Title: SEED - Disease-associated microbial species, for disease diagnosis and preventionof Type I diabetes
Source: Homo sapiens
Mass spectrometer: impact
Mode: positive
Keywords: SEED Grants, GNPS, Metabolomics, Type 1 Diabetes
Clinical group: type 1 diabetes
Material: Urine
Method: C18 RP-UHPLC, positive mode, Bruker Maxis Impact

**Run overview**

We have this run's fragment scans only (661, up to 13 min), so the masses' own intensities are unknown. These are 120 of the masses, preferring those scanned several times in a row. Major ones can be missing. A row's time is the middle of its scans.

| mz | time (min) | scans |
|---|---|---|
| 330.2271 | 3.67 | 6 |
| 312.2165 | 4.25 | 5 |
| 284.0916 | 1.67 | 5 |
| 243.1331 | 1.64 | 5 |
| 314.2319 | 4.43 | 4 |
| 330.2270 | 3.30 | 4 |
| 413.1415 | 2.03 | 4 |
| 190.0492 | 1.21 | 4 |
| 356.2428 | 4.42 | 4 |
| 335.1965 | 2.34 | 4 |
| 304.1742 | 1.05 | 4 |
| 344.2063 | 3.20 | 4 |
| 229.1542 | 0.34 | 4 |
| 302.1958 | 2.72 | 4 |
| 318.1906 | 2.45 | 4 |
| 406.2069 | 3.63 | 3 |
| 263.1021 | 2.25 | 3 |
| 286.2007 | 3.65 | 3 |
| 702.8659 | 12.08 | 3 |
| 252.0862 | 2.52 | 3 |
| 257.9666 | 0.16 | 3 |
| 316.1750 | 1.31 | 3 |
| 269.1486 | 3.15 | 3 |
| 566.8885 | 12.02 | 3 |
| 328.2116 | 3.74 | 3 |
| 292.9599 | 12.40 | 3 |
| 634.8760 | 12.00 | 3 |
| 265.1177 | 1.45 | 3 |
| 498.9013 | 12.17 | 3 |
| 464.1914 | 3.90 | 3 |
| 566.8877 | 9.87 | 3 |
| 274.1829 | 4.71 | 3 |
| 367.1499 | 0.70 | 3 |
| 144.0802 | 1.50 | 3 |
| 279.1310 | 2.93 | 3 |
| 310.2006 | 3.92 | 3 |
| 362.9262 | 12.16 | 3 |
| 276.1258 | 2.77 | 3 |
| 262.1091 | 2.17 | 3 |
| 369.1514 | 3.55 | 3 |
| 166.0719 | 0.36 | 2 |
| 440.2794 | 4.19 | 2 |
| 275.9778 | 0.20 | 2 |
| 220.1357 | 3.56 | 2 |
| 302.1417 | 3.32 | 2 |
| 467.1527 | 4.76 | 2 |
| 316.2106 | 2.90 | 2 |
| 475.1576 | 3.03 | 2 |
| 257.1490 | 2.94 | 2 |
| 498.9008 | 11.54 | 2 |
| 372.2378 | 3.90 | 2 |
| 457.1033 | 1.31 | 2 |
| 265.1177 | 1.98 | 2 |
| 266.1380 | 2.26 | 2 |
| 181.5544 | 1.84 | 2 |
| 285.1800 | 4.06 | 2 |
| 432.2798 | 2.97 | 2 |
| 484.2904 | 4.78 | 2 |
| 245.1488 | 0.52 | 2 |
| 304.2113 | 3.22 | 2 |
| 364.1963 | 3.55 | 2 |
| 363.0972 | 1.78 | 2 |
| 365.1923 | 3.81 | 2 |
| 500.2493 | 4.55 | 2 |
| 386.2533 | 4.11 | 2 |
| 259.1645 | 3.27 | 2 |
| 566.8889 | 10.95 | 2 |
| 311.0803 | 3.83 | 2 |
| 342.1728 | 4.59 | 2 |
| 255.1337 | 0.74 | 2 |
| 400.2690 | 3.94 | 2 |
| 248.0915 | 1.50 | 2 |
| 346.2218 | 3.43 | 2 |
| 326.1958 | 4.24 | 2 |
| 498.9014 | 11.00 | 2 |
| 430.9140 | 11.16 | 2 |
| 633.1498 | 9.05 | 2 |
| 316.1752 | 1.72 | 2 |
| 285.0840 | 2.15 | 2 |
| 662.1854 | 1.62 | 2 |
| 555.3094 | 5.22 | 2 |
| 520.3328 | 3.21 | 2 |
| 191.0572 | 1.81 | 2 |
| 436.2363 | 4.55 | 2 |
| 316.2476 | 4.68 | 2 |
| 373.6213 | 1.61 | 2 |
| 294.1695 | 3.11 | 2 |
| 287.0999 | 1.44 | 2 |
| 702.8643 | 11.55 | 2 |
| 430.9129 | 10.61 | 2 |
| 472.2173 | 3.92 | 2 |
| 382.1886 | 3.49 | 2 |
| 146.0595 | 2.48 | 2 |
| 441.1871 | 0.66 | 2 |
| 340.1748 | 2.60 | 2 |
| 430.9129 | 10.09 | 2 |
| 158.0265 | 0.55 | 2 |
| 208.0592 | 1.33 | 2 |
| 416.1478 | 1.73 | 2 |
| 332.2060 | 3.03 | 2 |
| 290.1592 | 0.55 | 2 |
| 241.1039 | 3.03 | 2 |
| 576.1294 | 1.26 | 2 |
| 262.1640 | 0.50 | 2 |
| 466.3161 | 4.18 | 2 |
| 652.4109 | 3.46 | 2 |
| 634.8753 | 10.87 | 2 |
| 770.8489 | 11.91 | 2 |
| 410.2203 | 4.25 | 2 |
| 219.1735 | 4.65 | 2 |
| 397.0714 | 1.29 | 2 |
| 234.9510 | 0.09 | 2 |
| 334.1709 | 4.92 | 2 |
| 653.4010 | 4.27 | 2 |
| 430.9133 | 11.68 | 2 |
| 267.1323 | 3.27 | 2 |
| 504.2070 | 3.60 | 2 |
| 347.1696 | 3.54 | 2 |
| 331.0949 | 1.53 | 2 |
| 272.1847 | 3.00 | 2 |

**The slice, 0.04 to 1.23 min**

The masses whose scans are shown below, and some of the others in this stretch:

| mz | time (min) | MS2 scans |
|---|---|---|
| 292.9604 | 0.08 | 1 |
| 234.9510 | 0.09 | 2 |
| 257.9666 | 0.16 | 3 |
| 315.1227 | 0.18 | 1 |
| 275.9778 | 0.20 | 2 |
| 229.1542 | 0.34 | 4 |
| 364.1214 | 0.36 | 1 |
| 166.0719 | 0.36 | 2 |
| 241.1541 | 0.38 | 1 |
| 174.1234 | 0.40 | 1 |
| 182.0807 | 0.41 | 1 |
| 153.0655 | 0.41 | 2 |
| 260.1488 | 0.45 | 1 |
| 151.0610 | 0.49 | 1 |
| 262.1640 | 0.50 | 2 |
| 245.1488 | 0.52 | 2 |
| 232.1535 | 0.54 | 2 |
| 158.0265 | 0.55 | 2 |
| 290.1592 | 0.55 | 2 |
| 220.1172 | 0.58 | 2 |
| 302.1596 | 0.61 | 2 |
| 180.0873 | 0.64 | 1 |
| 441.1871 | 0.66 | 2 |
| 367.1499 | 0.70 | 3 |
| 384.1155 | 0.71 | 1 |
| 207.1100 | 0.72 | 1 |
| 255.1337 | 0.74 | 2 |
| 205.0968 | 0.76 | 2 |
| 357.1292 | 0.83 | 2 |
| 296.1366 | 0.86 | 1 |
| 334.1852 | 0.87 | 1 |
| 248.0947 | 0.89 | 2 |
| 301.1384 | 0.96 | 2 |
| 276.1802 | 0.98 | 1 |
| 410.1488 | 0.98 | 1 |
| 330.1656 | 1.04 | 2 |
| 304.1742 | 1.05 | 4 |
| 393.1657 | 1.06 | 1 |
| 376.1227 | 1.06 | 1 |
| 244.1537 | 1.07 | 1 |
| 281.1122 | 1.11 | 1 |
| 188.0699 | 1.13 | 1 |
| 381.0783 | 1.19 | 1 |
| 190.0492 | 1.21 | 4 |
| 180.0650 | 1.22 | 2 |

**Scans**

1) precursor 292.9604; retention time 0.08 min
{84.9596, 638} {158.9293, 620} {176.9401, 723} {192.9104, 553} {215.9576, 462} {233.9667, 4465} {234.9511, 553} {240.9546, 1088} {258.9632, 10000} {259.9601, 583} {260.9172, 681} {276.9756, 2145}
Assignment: Reads as inorganic or metal-containing ion. Estimated probability 0.80.

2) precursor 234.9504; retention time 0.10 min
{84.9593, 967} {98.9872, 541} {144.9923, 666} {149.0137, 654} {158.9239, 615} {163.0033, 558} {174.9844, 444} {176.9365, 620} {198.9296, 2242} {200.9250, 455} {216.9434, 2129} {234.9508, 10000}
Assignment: Reads as inorganic or metal-containing ion. Estimated probability 0.80.

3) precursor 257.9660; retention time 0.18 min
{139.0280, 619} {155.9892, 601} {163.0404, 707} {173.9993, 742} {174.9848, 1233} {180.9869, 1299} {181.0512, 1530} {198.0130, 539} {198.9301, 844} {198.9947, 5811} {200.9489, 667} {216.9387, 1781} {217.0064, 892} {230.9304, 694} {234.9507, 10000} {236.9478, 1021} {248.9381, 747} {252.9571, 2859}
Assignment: Reads as inorganic or metal-containing ion. Estimated probability 0.80.

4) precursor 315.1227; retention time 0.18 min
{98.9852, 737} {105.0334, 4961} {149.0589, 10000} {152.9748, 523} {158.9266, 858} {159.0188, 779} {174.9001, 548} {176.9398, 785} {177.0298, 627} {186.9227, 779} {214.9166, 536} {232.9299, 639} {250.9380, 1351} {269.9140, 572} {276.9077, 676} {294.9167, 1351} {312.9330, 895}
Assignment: Likely Diethylene glycol dibenzoate, O=C(OCCOCCOC(=O)c1ccccc1)c1ccccc1 (C18H18O5, [M+H]+). Estimated probability 0.71.
Assigned peaks:
  105.0334 C7H5O+ benzoyl
  149.0589 C9H9O2+ (*CCOC(=O)c1ccccc1)
Chance of each structure for C18H18O5 [M+H]+:
  Diethylene glycol dibenzoate, O=C(OCCOCCOC(=O)c1ccccc1)c1ccccc1 (0.71)
  none of these (0.29)

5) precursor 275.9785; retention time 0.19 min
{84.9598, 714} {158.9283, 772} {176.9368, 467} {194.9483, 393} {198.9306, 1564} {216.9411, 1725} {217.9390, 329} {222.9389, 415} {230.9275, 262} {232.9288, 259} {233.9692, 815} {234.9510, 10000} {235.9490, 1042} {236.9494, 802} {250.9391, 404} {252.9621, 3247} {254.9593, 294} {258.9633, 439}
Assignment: Reads as inorganic or metal-containing ion. Estimated probability 0.80.

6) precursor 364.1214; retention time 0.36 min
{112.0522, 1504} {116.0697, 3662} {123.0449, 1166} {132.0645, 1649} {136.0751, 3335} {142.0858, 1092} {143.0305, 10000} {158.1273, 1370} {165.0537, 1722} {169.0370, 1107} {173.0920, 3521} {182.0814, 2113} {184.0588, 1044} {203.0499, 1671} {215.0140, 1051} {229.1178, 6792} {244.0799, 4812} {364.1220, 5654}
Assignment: Likely formula C12H23NO10 ([M+Na]+, ion C12H23NNaO10+). A better scan would help confirm this. Estimated probability 0.86.
Assigned peaks:
  116.0697 C5H10NO2+
  132.0645 C5H10NO3+
  136.0751 C8H10NO+
  142.0858 C7H12NO2+
  143.0305 C4H8NaO4+
  165.0537 C9H9O3+
  169.0370 C7H7NO4+•
  182.0814 C9H12NO3+
  184.0588 C8H10NO4+
  215.0140 C6H8NaO7+ (loss of C6H15NO3)
  244.0799 C10H14NO6+
  364.1220 C12H23NNaO10+ precursor

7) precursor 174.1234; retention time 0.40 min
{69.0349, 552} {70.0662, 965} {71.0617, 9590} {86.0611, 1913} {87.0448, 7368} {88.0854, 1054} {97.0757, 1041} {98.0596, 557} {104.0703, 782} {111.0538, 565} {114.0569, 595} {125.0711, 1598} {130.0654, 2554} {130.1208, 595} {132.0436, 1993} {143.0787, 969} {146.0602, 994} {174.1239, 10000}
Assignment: Composition C7H16N3O2+; not identified further. A better scan would help confirm this.

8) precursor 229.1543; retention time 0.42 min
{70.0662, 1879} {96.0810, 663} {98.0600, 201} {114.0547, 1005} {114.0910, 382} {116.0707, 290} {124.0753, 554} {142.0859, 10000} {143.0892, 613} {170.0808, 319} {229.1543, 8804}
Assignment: Tentatively Tmap, CC(C(=O)N1CCCC1C(=O)[O-])[N+](C)(C)C (C11H21N2O3, [M]+). Estimated probability 0.69.
Assigned peaks:
  96.0810 C6H10N+ (loss of C5H11NO3)
  114.0547 C5H8NO2+ (loss of C6H13NO)
  124.0753 C7H10NO+ (loss of C4H11NO2)
  142.0859 C7H12NO2+ (loss of C4H9NO)
  229.1543 C11H21N2O3+ precursor
Chance of each structure:
  Tmap, CC(C(=O)N1CCCC1C(=O)[O-])[N+](C)(C)C as [M]+ (0.69)
  C[N+](C)(C)CCC(=O)N1CCCC1C(=O)O as [M]+ (in silico) (0.03)
  none of these (0.28)

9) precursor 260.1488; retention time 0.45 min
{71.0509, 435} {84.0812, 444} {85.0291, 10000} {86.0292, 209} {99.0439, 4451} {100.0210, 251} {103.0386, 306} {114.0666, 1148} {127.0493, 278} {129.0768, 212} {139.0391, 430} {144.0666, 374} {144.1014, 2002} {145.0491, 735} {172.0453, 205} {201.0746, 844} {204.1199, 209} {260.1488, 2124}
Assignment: Fragments are those of a acylcarnitine. Mass fits CAR 5:1;O, C12H21NO5, as [M+H]+.
Assigned peaks:
  84.0812 C5H10N+ (loss of C7H12O5)
  85.0291 C4H5O2+ (loss of C8H17NO3)
  99.0439 C5H7O2+ (loss of C7H15NO3)
  139.0391 C7H7O3+
  144.1014 C7H14NO2+ (loss of C5H8O3)
  145.0491 C6H9O4+ (loss of C6H13NO)
  201.0746 C9H13O5+ (loss of C3H9N)
  260.1488 C12H22NO5+ precursor

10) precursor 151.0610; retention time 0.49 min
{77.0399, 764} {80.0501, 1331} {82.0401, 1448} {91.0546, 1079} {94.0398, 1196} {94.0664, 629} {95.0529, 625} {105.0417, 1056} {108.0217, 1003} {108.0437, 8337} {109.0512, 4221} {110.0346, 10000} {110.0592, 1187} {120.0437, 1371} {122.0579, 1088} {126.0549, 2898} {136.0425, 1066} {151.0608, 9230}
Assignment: Composition C6H7N4O+; not identified further. Estimated probability 1.00.
Assigned peaks:
  80.0501 C5H6N+ (loss of CHN3O)
  82.0401 C3H4N3+ (loss of C3H3NO)
  94.0398 C4H4N3+ (loss of C2H3NO)
  109.0512 C4H5N4+ (loss of C2H2O)
  110.0346 C4H4N3O+ (loss of C2H3N)
  110.0592 C4H6N4+•
  122.0579 C5H6N4+•
  151.0608 C6H7N4O+ precursor

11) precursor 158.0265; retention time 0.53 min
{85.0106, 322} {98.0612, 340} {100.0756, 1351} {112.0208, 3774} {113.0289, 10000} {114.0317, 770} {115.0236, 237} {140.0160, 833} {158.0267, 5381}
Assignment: Likely Cc1ncsc1CC(=O)O (C6H7NO2S, [M+H]+). Estimated probability 0.74.
Assigned peaks:
  112.0208 C5H6NS+ (loss of CH2O2)
  140.0160 C6H6NOS+ (loss of H2O)
  158.0267 C6H8NO2S+ precursor
Chance of each structure for C6H7NO2S [M+H]+:
  Cc1ncsc1CC(=O)O (0.74)
  none of these (0.26)

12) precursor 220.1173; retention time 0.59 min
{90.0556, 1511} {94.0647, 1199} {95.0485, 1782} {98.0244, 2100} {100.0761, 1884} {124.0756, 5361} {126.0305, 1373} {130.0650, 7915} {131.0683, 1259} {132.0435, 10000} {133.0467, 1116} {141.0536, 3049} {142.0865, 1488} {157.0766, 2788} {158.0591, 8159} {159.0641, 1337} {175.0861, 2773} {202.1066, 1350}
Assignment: Likely pantothenic acid, CC(C)(CO)C(O)C(=O)NCCC(=O)O (C9H17NO5, [M+H]+). Estimated probability 0.79.
Assigned peaks:
  90.0556 C3H8NO2+ (loss of C6H10O3)
  94.0647 C6H8N+
  95.0485 C6H7O+
  100.0761 C5H10NO+ (loss of C4H8O4)
  124.0756 C7H10NO+
  126.0305 C6H6O3+•
  130.0650 C9H8N+
  132.0435 C8H6NO+
  141.0536 C7H9O3+
  142.0865 C7H12NO2+ (loss of C2H6O3)
  202.1066 C9H16NO4+ (loss of H2O)
Chance of each structure for C9H17NO5 [M+H]+:
  pantothenic acid, CC(C)(CO)C(O)C(=O)NCCC(=O)O (0.79)
  3-[(3,5-dihydroxy-3-methylpentanoyl)amino]propanoic acid, CC(O)(CCO)CC(=O)NCCC(=O)O (0.03)
  none of these (0.18)

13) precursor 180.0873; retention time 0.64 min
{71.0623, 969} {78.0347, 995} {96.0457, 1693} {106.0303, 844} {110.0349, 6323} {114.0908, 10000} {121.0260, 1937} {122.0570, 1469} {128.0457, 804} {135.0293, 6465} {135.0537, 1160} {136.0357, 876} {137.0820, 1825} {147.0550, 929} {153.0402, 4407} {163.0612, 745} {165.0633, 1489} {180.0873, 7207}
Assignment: Likely formula C7H9N5O ([M+H]+, ion C7H10N5O+). Estimated probability 0.93. Class: Imidazopyrimidines. A better scan would help confirm this.
Assigned peaks:
  110.0349 C4H4N3O+ (loss of C3H6N2)
  121.0260 C5H3N3O+•
  135.0293 C5H3N4O+ (loss of C2H7N)
  135.0537 C5H5N5+•
  137.0820 C6H9N4+ (loss of HNCO)
  163.0612 C7H7N4O+ (loss of NH3)
  165.0633 C6H7N5O+•
  180.0873 C7H10N5O+ precursor
Chance of each structure for C7H9N5O [M+H]+:
  CN(C)c1nc2nc[nH]c2c(=O)[nH]1 (0.29)
  none of these (0.71)

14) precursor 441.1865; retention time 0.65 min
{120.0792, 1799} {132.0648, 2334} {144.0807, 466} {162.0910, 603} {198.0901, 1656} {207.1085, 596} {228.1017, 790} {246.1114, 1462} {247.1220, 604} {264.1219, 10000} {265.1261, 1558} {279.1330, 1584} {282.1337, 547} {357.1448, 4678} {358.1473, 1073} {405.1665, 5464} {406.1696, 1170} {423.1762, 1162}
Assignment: Likely formula C20H28N2O9 ([M+H]+, ion C20H29N2O9+). Estimated probability 0.96.
Assigned peaks:
  132.0648 C5H10NO3+
  144.0807 C10H10N+
  162.0910 C10H12NO+
  198.0901 C13H12NO+
  228.1017 C14H14NO2+
  246.1114 C14H16NO3+ (loss of C6H13NO6)
  247.1220 C17H15N2+
  264.1219 C14H18NO4+ (loss of C6H11NO5)
  279.1330 C14H19N2O4+ (loss of C6H10O5)
  282.1337 C14H20NO5+ (loss of C6H9NO4)
  357.1448 C19H21N2O5+
  405.1665 C20H25N2O7+ (loss of 2 H2O)
  423.1762 C20H27N2O8+ (loss of H2O)
Chance of each structure for C20H28N2O9 [M+H]+:
  O=C(CNC(Cc1ccccc1)C(=O)N1CC(O)CC1C(=O)O)C(O)C(O)C(O)CO (in silico) (0.19)
  none of these (0.81)

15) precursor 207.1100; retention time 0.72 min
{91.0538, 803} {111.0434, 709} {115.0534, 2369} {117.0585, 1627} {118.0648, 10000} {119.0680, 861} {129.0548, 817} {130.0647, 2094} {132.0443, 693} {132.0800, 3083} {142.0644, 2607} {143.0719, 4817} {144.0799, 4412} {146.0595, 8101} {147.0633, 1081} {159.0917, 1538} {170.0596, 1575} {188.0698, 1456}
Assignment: Composition C9H16N2NaO2+; not identified further. Another ion of the same compound would help confirm this.

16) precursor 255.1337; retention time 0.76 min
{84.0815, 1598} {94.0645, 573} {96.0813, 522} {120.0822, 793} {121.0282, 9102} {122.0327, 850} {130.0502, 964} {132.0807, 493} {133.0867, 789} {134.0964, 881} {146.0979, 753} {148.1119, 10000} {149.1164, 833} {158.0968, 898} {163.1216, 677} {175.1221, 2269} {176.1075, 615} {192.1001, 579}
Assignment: Tentative composition C12H19N2O4+. Estimated probability 0.78.
Assigned peaks:
  84.0815 C5H10N+ (loss of C7H9NO4)
  94.0645 C6H8N+ (loss of C6H11NO4)
  96.0813 C6H10N+ (loss of C6H9NO4)
  121.0282 C7H5O2+ (loss of C5H14N2O2)
  130.0502 C5H8NO3+ (loss of C7H11NO)
  132.0807 C9H10N+ (loss of C3H9NO4)
  134.0964 C9H12N+ (loss of C3H7NO4)
  148.1119 C10H14N+ (loss of C2H5NO4)
  158.0968 C11H12N+
  163.1216 C10H15N2+ (loss of C2H4O4)
  175.1221 C11H15N2+ (loss of CH4O4)
  192.1001 C11H14NO2+ (loss of CH5NO2)

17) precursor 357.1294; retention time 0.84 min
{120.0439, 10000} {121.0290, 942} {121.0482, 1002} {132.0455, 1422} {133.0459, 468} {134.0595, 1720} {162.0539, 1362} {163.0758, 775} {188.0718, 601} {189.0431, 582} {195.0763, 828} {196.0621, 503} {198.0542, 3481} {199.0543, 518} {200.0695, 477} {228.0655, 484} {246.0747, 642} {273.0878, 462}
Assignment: Likely formula C15H20N2O8 ([M+H]+, ion C15H21N2O8+). Estimated probability 0.95.
Assigned peaks:
  120.0439 C7H6NO+
  121.0290 C7H5O2+
  134.0595 C8H8NO+
  162.0539 C9H8NO2+ (loss of C6H13NO6)
  163.0758 C10H11O2+ (loss of C5H10N2O6)
  195.0763 C9H11N2O3+ (loss of C6H10O5)
  198.0542 C12H8NO2+
  199.0543 C4H11N2O7+ (loss of C11H10O)
  200.0695 C12H10NO2+
  228.0655 C13H10NO3+
  246.0747 C13H12NO4+

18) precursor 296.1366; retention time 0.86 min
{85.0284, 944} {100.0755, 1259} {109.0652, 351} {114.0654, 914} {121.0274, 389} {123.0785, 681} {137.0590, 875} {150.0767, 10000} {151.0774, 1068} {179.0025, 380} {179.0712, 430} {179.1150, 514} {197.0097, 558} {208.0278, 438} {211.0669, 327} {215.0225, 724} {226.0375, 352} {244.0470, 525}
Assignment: By mass alone: 114.0654 C4H8N3O+, 85.0284 C4H5O2+.

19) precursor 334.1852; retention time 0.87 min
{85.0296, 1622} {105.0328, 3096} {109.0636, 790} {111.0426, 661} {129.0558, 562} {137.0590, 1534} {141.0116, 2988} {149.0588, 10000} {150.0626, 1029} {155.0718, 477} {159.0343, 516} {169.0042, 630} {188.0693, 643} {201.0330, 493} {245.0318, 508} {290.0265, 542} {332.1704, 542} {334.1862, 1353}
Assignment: Composition C15H28NO7+; not identified further. A better scan would help confirm this. Estimated probability 0.94.
Assigned peaks:
  105.0328 C7H5O+
  109.0636 C7H9O+
  137.0590 C8H9O2+
  149.0588 C9H9O2+
  334.1862 C15H28NO7+ precursor

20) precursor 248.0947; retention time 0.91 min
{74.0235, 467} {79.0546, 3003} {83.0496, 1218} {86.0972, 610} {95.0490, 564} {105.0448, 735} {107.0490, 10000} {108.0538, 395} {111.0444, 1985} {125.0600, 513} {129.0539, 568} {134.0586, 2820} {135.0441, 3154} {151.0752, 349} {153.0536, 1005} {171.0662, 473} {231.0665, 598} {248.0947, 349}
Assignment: Tentative composition C10H18NO4S+. Estimated probability 0.77.
Assigned peaks:
  79.0546 C6H7+ (loss of C4H11NO4S)
  83.0496 C5H7O+ (loss of C5H11NO3S)
  95.0490 C6H7O+ (loss of C4H11NO3S)
  107.0490 C7H7O+
  111.0444 C6H7O2+ (loss of C4H11NO2S)
  125.0600 C7H9O2+ (loss of C3H9NO2S)
  129.0539 C6H9O3+ (loss of C4H9NOS)
  135.0441 C8H7O2+
  153.0536 C8H9O3+
  231.0665 C10H15O4S+ (loss of NH3)
  248.0947 C10H18NO4S+ precursor

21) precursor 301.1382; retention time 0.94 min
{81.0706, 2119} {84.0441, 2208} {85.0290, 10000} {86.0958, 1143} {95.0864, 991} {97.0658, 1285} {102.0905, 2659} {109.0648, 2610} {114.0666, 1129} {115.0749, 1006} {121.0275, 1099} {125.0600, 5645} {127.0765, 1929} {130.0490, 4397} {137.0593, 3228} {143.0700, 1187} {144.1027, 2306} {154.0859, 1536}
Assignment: Likely formula C13H20N2O6 ([M+H]+, ion C13H21N2O6+). Estimated probability 0.92.
Assigned peaks:
  81.0706 C6H9+
  84.0441 C4H6NO+
  85.0290 C4H5O2+
  86.0958 C5H12N+
  102.0905 C5H12NO+ (loss of C8H9NO5)
  109.0648 C7H9O+ (loss of C6H12N2O5)
  115.0749 C6H11O2+ (loss of C7H10N2O4)
  121.0275 C7H5O2+ (loss of C6H16N2O4)
  125.0600 C7H9O2+ (loss of C6H12N2O4)
  130.0490 C5H8NO3+ (loss of C8H13NO3)
  137.0593 C8H9O2+ (loss of C5H12N2O4)
  143.0700 C7H11O3+ (loss of C6H10N2O3)
  154.0859 C8H12NO2+ (loss of C5H9NO4)

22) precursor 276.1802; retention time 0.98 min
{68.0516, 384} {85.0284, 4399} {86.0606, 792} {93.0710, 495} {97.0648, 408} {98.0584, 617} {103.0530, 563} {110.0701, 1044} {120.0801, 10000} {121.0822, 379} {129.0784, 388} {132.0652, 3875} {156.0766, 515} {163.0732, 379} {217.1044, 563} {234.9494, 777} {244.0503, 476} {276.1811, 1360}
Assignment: Probably CAR 6:0;O, C13H25NO5, as [M+H]+. Estimated probability 0.73.
Assigned peaks:
  85.0284 C4H5O2+ (loss of C9H21NO3)
  86.0606 C4H8NO+ (loss of C9H18O4)
  97.0648 C6H9O+ (loss of C7H17NO4)
  103.0530 C8H7+
  120.0801 C8H10N+
  132.0652 C5H10NO3+ (loss of C8H16O2)
  276.1811 C13H26NO5+ precursor

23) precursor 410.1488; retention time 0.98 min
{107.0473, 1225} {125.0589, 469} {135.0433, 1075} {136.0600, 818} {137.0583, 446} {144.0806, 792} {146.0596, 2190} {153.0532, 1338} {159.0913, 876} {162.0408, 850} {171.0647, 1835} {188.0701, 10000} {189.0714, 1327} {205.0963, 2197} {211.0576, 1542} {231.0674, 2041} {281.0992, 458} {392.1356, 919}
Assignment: Tentative formulas, best first: C17H24N5O5S+, score 0.35. By mass alone: 159.0913 C10H11N2+, 144.0806 C10H10N+.

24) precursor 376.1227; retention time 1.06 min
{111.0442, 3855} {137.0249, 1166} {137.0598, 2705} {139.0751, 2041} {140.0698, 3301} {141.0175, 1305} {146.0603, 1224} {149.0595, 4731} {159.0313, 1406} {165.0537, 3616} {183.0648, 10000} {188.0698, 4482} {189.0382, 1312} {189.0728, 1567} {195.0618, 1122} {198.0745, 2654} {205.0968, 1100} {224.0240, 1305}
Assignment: Tentative composition C15H22NO10+. Estimated probability 0.60.
Assigned peaks:
  111.0442 C6H7O2+
  137.0598 C8H9O2+
  139.0751 C8H11O2+
  141.0175 C6H5O4+
  149.0595 C9H9O2+
  159.0313 C9H5NO2+•
  165.0537 C9H9O3+
  183.0648 C9H11O4+ (loss of C6H11NO6)
  188.0698 C11H10NO2+
  189.0382 C7H9O6+ (loss of C8H13NO4)
  198.0745 C9H12NO4+ (loss of C6H10O6)

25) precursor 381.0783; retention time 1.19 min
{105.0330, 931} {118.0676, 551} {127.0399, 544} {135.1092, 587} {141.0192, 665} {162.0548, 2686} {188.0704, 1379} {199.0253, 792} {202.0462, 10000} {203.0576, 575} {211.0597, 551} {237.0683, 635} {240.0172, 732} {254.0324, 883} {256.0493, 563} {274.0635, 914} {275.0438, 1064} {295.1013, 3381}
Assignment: Tentative composition C15H18NaO10+. Another ion of the same compound would help confirm this. Estimated probability 0.68.
Assigned peaks:
  105.0330 C7H5O+
  202.0462 C8H10O6+•
  211.0597 C10H11O5+ (loss of C5H7NaO5)

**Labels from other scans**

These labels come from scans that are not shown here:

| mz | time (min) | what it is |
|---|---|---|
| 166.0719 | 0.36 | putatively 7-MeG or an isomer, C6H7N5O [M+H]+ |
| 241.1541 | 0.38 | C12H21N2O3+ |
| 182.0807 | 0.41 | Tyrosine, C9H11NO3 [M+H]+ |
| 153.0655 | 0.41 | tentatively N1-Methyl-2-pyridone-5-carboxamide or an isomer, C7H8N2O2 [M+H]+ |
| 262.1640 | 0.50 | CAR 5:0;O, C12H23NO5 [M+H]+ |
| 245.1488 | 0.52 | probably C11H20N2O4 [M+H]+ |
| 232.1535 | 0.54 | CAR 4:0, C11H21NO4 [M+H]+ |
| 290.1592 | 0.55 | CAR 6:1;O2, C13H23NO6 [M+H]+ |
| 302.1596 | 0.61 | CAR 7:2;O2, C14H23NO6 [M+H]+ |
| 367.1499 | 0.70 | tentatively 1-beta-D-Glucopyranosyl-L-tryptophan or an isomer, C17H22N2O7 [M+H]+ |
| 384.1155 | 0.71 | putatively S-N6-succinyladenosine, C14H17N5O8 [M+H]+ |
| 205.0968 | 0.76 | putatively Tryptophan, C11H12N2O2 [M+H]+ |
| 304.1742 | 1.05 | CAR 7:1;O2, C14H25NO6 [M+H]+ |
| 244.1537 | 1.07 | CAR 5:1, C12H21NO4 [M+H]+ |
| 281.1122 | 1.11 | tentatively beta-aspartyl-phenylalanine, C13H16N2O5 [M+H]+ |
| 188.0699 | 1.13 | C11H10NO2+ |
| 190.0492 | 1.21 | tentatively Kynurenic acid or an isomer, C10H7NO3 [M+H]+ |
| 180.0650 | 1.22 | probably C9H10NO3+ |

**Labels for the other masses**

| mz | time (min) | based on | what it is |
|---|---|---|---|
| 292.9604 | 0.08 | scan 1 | probably an inorganic or metal-containing ion |
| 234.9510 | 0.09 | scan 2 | probably an inorganic or metal-containing ion |
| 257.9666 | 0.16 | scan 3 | probably an inorganic or metal-containing ion |
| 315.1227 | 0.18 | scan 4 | likely Diethylene glycol dibenzoate, C18H18O5 [M+H]+, usually a lab contaminant |
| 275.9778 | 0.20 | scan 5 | probably an inorganic or metal-containing ion |
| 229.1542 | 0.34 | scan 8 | tentatively Tmap, C11H21N2O3 [M]+ |
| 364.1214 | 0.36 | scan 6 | probably C12H23NO10 [M+Na]+ |
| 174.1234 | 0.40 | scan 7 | probably C7H16N3O2+ |
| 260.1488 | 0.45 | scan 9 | CAR 5:1;O, C12H21NO5 [M+H]+ |
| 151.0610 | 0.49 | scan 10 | C6H7N4O+ |
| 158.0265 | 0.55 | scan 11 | likely Cc1ncsc1CC(=O)O, C6H7NO2S [M+H]+ |
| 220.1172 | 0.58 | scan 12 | likely pantothenic acid, C9H17NO5 [M+H]+ |
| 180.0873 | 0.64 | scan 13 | probably C7H9N5O [M+H]+ |
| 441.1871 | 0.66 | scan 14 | probably C20H28N2O9 [M+H]+ |
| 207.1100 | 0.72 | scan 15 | probably C9H16N2NaO2+ |
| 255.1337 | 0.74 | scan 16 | tentatively C12H19N2O4+ |
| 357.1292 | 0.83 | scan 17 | probably C15H20N2O8 [M+H]+ |
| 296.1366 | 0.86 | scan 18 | unassigned |
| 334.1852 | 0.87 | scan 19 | probably C15H28NO7+ |
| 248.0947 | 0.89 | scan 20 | tentatively C10H18NO4S+ |
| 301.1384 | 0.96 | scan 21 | probably C13H20N2O6 [M+H]+ |
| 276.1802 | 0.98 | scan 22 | likely CAR 6:0;O, C13H25NO5 [M+H]+ |
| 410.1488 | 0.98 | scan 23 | unassigned |
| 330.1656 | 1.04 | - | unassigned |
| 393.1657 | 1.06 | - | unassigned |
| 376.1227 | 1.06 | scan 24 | tentatively C15H22NO10+ |
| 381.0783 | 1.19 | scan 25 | tentatively C15H18NaO10+ |